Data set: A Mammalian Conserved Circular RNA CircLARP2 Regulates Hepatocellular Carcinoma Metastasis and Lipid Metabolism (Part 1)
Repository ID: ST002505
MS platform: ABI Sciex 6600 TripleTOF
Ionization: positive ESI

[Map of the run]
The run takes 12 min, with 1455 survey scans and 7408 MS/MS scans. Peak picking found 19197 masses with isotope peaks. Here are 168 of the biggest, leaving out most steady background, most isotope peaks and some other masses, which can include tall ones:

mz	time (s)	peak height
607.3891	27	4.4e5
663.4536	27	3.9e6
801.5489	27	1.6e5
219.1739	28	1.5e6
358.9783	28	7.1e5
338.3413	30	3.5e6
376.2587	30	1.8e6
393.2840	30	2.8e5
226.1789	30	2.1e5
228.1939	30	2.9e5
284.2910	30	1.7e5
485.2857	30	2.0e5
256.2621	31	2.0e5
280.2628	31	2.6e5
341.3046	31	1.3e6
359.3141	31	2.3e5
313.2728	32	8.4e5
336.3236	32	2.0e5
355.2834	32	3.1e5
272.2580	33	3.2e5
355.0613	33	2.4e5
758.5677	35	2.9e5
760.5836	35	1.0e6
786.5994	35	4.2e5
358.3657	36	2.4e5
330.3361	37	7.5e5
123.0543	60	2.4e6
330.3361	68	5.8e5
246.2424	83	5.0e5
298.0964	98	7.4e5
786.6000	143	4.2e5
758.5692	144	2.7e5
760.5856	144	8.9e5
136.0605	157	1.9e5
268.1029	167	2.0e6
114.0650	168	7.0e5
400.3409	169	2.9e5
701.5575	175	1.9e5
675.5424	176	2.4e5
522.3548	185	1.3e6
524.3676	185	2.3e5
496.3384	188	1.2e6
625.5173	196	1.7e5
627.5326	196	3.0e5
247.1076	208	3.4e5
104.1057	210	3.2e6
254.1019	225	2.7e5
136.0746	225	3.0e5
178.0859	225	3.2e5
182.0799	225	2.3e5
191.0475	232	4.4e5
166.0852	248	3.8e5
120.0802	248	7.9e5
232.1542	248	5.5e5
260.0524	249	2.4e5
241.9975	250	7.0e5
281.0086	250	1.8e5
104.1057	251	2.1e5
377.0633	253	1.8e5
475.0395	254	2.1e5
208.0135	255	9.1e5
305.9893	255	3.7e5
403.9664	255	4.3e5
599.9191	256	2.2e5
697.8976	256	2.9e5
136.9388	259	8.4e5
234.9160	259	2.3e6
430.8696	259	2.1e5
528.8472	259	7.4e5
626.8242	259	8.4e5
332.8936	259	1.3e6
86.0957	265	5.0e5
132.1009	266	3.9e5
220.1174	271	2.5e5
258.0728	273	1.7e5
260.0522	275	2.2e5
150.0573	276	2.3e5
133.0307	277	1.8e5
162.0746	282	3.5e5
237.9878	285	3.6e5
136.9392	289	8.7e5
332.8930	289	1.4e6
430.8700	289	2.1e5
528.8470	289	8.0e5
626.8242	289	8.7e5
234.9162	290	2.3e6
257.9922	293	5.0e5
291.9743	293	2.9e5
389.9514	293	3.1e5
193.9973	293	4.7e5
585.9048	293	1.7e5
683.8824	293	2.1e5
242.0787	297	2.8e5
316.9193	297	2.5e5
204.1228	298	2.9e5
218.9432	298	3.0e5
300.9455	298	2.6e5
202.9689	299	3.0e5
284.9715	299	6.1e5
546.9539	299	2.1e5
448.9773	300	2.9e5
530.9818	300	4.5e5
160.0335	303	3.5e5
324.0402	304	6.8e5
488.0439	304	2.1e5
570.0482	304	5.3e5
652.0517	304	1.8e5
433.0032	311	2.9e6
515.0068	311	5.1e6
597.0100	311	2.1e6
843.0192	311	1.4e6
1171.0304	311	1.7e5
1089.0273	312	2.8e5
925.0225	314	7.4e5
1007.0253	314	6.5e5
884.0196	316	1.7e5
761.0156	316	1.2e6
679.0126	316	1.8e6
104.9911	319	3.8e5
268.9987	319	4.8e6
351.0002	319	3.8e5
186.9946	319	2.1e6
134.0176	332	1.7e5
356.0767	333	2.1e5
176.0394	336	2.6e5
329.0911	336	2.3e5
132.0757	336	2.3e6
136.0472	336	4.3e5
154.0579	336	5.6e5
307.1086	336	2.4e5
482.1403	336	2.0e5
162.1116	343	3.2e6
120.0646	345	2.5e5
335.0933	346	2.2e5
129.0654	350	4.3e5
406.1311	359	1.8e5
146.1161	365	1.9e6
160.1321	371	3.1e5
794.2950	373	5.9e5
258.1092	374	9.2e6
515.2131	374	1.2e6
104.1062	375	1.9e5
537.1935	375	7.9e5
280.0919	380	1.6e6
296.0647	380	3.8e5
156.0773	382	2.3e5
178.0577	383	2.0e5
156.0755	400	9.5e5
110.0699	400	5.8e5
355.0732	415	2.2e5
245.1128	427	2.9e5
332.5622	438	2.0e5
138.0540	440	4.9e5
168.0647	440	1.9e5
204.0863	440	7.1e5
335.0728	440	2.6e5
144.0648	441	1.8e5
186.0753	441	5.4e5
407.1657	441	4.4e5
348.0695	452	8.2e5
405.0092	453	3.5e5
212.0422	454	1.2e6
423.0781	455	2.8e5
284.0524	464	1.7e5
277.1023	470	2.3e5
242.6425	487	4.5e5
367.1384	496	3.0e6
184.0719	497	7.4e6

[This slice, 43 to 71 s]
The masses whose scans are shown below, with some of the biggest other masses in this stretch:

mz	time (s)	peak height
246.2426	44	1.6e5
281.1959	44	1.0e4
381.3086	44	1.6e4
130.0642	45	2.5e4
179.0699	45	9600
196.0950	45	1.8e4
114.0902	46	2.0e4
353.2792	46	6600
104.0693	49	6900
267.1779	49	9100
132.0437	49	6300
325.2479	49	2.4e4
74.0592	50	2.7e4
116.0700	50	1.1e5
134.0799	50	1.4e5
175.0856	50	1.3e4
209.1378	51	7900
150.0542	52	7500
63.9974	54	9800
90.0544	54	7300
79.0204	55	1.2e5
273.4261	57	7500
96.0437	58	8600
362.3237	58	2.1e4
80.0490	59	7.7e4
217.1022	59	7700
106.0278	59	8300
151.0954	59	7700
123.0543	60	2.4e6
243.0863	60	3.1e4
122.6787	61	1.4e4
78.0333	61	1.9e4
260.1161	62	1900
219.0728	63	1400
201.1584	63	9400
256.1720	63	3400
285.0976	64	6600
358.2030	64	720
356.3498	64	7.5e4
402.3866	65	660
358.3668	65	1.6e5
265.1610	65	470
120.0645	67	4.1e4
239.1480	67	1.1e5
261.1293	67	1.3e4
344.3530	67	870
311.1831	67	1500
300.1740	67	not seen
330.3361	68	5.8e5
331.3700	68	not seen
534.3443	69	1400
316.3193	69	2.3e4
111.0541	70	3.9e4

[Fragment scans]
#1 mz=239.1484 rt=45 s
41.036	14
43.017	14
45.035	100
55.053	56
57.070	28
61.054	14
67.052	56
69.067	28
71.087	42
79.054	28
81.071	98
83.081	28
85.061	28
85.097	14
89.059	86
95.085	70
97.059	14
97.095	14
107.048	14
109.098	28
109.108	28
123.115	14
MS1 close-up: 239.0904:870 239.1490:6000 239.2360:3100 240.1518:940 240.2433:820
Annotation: Composition C10H23O6+; not identified further. Estimated probability 0.97. Likely class: Organooxygen compounds. This scan alone may not settle the call.
Annotated peaks: m/z 43.017 C2H3O+; m/z 55.053 C4H7+; m/z 57.070 C4H9+; m/z 71.087 C5H11+; m/z 79.054 C6H7+; m/z 81.071 C6H9+; m/z 89.059 C4H9O2+; m/z 95.085 C7H11+; m/z 107.048 C7H7O+; m/z 123.115 C9H15+

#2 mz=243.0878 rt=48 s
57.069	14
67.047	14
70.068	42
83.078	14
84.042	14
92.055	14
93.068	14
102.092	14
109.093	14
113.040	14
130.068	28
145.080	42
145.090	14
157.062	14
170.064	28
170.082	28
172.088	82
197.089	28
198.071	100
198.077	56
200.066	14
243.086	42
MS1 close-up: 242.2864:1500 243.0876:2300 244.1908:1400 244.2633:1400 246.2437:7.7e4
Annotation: Tentative composition C12H11N4O2+. This scan alone may not settle the call. Much of the strong signal is not assigned to this ion.

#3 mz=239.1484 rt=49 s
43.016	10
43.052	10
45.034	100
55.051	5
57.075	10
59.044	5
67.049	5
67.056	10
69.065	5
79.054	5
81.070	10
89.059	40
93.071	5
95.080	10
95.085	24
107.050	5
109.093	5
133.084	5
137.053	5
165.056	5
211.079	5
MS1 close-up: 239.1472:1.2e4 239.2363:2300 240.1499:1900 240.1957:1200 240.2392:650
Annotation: [M+H]+ of C10H22O6, probably pentaethylene glycol, OCCOCCOCCOCCOCCO. Estimated probability 0.73.
Possible structures for C10H22O6 [M+H]+ (probability): pentaethylene glycol, OCCOCCOCCOCCOCCO, p=73%; none of these, p=27%
Annotated peaks: m/z 45.034 C2H5O+; m/z 79.054 C6H7+; m/z 81.070 C6H9+; m/z 89.059 C4H9O2+; m/z 93.071 C7H9+; m/z 95.085 C7H11+; m/z 107.050 C7H7O+; m/z 133.084 C6H13O3+

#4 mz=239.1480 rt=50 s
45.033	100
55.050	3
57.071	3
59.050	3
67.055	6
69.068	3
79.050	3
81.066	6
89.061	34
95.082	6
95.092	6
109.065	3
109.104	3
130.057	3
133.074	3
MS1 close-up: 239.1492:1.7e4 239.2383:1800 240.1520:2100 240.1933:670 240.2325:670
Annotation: [M+H]+ of C10H22O6, probably pentaethylene glycol, OCCOCCOCCOCCOCCO. Estimated probability 0.76. Likely class: Organooxygen compounds. This scan alone may not settle the call.
Possible structures for C10H22O6 [M+H]+ (probability): pentaethylene glycol, OCCOCCOCCOCCOCCO, p=76%; none of these, p=24%
Annotated peaks: m/z 45.033 C2H5O+; m/z 67.055 C5H7+

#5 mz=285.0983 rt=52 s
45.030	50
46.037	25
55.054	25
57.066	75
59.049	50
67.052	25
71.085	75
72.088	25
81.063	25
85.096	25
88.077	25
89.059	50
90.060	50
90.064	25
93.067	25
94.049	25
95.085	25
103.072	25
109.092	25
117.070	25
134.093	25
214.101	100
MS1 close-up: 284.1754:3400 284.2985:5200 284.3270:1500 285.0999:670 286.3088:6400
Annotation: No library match. No confident formula. Low-mass fragments fit 117.070 C9H9+, 95.085 C7H11+, 89.059 C4H9O2+, 71.085 C5H11+, 59.049 C3H7O+, 55.054 C4H7+. Commonly read as 89.059 (polyethylene glycol unit), though other structures fit. The spectrum may be mixed.

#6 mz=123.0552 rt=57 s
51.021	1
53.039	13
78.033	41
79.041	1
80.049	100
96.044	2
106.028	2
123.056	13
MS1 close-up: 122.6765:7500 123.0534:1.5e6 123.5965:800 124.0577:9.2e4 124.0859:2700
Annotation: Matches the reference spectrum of Nicotinamide. Formula C6H6N2O, ion [M+H]+, structure N=C(O)c1cccnc1. Belongs to Organoheterocyclic compounds / Pyridines and derivatives.
Annotated peaks: m/z 53.039 C4H5+ loss of C2H2N2O; m/z 78.033 C5H4N+ loss of CH3NO; m/z 80.049 C5H6N+ loss of HNCO; m/z 96.044 C5H6NO+ loss of HCN; m/z 106.028 C6H4NO+ loss of NH3; m/z 123.056 precursor

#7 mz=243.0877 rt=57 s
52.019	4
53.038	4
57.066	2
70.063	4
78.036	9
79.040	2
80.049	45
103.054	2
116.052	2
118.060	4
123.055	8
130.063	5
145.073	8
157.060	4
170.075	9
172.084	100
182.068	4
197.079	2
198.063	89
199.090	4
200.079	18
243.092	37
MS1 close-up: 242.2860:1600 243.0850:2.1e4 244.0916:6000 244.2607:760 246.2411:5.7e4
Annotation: Tentative composition C12H11N4O2+. This scan alone may not settle the call. Much of the strong signal is not assigned to this ion.

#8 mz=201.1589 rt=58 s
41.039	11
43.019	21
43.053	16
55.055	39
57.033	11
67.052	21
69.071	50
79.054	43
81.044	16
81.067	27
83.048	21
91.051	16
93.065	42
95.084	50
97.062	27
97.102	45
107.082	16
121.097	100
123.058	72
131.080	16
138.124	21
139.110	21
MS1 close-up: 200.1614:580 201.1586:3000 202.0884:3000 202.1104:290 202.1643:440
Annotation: Likely formula C10H20N2O2 ([M+H]+, ion C10H21N2O2+). Estimated probability 0.91. Likely class: Fatty Acyls.
Possible structures for C10H20N2O2 [M+H]+ (probability): decanediamide, NC(=O)CCCCCCCCC(N)=O, p=48%; none of these, p=52%
Annotated peaks: m/z 41.039 C3H5+; m/z 43.053 C3H7+; m/z 55.055 C4H7+; m/z 57.033 C3H5O+; m/z 69.071 C5H9+; m/z 79.054 C6H7+; m/z 81.044 C4H5N2+; m/z 83.048 C5H7O+; m/z 91.051 C2H7N2O2+; m/z 93.065 C2H9N2O2+; m/z 97.102 C7H13+; m/z 107.082 C3H11N2O2+ loss of C7H10; m/z 121.097 C4H13N2O2+ loss of C6H8; m/z 131.080 C5H11N2O2+ loss of C5H10; m/z 139.110 C9H15O+ loss of CH6N2O

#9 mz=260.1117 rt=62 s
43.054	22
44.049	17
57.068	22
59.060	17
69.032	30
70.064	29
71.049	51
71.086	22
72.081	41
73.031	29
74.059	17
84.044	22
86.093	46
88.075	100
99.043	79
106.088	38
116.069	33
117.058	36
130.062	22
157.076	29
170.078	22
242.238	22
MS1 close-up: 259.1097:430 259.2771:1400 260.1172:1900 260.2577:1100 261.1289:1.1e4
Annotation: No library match. Ranked ion formulas (unconfirmed): C11H18NO6+ 0.49. Low-mass fragments fit 88.075 C4H10NO+, 84.044 C4H6NO+, 74.059 C3H8NO+, 72.081 C4H10N+, 71.086 C5H11+, 70.064 C4H8N+, 59.060 C2H7N2+, 57.068 C4H9+, 44.049 C2H6N+, 43.054 C3H7+. Commonly read as 84.044 (glutamate or glutamine fragment), 70.064 (proline immonium), though other structures fit.

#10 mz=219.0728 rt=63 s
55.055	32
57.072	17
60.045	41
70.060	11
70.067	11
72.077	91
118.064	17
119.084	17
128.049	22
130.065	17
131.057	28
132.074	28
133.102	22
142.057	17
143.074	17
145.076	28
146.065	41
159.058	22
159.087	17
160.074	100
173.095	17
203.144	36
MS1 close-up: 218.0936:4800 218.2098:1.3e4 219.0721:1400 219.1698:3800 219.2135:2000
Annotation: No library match. No confident formula. Low-mass fragments fit 60.045 C2H6NO+, 55.055 C4H7+. The spectrum may be mixed.

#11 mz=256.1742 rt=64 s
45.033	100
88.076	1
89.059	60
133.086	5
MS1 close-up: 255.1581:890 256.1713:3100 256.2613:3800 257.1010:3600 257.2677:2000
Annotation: Likely formula C10H22O6 ([M+NH4]+, ion C10H26NO6+). Estimated probability 0.95. Likely class: Organooxygen compounds.
Possible structures for C10H22O6 [M+NH4]+ (probability): pentaethylene glycol, OCCOCCOCCOCCOCCO, p=16%; none of these, p=84%
Annotated peaks: m/z 45.033 C2H5O+; m/z 89.059 C4H9O2+; m/z 133.086 C6H13O3+

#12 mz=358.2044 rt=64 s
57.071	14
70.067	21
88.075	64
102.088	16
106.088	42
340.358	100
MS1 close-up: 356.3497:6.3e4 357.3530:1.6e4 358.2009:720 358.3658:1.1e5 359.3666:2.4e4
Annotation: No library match. No confident formula. Low-mass fragments fit 88.075 C4H10NO+, 57.071 C4H9+. The spectrum may be mixed.

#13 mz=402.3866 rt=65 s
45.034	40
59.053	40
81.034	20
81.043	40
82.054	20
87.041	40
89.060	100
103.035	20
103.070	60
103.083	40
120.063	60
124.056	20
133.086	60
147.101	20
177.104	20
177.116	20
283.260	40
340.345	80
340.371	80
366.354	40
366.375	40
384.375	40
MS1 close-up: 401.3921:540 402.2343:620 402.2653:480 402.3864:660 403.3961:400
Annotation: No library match. No confident formula. Losses from the precursor: H2O to 384.375. Low-mass fragments fit 89.060 C4H9O2+, 45.034 C2H5O+. Commonly read as 89.060 (polyethylene glycol unit), though other structures fit. The spectrum may be mixed.

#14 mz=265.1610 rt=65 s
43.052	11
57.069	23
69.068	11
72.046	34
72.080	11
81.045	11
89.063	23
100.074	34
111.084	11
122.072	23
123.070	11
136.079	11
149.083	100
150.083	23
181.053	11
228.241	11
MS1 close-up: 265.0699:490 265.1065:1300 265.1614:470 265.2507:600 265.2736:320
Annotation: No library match. No confident formula. Low-mass fragments fit 72.080 C4H10N+, 69.068 C5H9+, 57.069 C4H9+. The spectrum may be mixed.

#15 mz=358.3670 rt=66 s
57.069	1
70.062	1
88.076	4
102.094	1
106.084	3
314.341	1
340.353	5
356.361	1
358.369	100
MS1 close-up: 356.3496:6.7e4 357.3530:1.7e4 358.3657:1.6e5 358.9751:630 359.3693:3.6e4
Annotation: Composition C22H48NO2+; not identified further. This scan alone may not settle the call.

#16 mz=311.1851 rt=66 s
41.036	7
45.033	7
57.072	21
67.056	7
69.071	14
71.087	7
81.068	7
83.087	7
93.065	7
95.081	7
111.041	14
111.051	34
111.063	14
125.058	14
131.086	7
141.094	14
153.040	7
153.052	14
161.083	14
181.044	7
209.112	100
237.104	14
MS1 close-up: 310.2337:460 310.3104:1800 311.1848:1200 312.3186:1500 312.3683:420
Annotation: Composition C17H27O5+; not identified further. This scan alone may not settle the call. Much of the strong signal is not assigned to this ion. The spectrum may be mixed.

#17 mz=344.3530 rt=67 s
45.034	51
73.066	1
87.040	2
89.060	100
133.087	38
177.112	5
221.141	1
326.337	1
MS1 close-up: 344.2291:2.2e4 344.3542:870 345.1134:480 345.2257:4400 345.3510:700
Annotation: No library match. No confident formula. Low-mass fragments fit 89.060 C4H9O2+, 45.034 C2H5O+. Commonly read as 89.060 (polyethylene glycol unit), though other structures fit. The spectrum may be mixed.

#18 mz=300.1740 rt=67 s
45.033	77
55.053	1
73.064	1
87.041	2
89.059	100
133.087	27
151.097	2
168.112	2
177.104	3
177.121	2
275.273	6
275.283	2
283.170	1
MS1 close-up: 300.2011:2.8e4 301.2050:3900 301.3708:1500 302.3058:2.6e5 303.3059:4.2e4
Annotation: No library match. No confident formula. Low-mass fragments fit 89.059 C4H9O2+, 45.033 C2H5O+. Commonly read as 89.059 (polyethylene glycol unit), though other structures fit.

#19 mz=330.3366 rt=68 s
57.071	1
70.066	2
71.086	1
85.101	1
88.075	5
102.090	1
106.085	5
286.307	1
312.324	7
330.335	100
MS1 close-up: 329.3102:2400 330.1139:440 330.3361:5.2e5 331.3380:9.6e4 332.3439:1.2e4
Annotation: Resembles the [M+H]+ spectrum of Lauryldiethanolamine (CCCCCCCCCCCCN(CCO)CCO, m/z 274.2741); the precursor differs by +C4H8. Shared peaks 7, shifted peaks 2. So [M+H]+ of C20H43NO2. Likely change: C4H8 more (longer chain). The link is tentative.
Annotated peaks: m/z 57.071 C4H9+; m/z 70.066 C4H8N+; m/z 71.086 C5H11+; m/z 85.101 C6H13+; m/z 88.075 C4H10NO+; m/z 106.085 C4H12NO2+; m/z 312.324 C20H42NO+ loss of H2O; m/z 330.335 precursor

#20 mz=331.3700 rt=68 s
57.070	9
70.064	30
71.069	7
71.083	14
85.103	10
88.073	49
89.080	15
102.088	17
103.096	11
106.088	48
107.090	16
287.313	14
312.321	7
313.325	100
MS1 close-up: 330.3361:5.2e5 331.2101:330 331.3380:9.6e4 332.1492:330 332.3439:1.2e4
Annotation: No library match. No confident formula. Low-mass fragments fit 70.064 C4H8N+, 57.070 C4H9+. Commonly read as 70.064 (proline immonium), though other structures fit.

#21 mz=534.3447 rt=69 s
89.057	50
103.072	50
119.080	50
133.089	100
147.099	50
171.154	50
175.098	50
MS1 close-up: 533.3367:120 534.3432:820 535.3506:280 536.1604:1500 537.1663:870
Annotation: Composition C23H52NO12+; not identified further. This scan alone may not settle the call.

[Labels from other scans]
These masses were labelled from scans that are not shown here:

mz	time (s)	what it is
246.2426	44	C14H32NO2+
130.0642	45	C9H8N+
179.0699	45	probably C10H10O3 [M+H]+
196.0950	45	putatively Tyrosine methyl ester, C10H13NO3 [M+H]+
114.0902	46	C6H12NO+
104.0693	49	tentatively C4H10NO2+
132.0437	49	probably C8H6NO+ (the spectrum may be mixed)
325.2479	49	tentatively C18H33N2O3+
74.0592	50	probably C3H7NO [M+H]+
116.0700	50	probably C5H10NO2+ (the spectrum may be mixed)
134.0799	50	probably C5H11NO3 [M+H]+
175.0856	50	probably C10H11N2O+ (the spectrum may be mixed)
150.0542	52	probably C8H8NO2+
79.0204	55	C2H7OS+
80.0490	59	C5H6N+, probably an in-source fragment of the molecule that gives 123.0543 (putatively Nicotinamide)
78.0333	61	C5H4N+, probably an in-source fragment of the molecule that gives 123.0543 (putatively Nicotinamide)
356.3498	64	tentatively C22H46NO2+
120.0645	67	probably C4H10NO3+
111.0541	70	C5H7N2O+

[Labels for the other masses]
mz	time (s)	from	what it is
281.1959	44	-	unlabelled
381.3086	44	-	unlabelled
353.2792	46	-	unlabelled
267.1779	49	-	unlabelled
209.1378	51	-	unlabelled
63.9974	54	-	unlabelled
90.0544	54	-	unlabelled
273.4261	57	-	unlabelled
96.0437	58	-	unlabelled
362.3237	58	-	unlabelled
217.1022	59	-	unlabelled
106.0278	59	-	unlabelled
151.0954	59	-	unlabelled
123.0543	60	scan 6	putatively Nicotinamide, C6H6N2O [M+H]+
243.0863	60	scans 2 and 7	tentatively C12H11N4O2+ (the spectrum may be mixed)
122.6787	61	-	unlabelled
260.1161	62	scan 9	unlabelled
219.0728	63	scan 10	unlabelled
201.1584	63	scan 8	probably C10H20N2O2 [M+H]+
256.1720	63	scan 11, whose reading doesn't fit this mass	unlabelled
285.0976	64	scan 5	unlabelled
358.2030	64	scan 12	unlabelled
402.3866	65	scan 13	unlabelled
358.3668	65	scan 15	probably C22H48NO2+
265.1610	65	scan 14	unlabelled
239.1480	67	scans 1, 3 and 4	likely pentaethylene glycol, C10H22O6 [M+H]+, usually a lab contaminant
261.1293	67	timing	probably [M+Na]+ of the molecule that gives 239.1480 (likely pentaethylene glycol), usually a lab contaminant
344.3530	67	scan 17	unlabelled
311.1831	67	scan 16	probably C17H27O5+ (the spectrum may be mixed)
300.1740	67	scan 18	unlabelled
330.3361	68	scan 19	probably C20H43NO2 [M+H]+
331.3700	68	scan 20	unlabelled
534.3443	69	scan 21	probably C23H52NO12+
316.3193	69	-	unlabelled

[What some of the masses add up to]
- At 60 s, 3 masses probably come from one molecule, putatively Nicotinamide (C6H6N2O): 123.0543 [M+H]+, 78.0333 fragment and 80.0490 fragment.
- At 67 s, 2 masses probably come from one molecule, likely pentaethylene glycol (C10H22O6), usually a lab contaminant: 239.1480 [M+H]+ and 261.1293 [M+Na]+.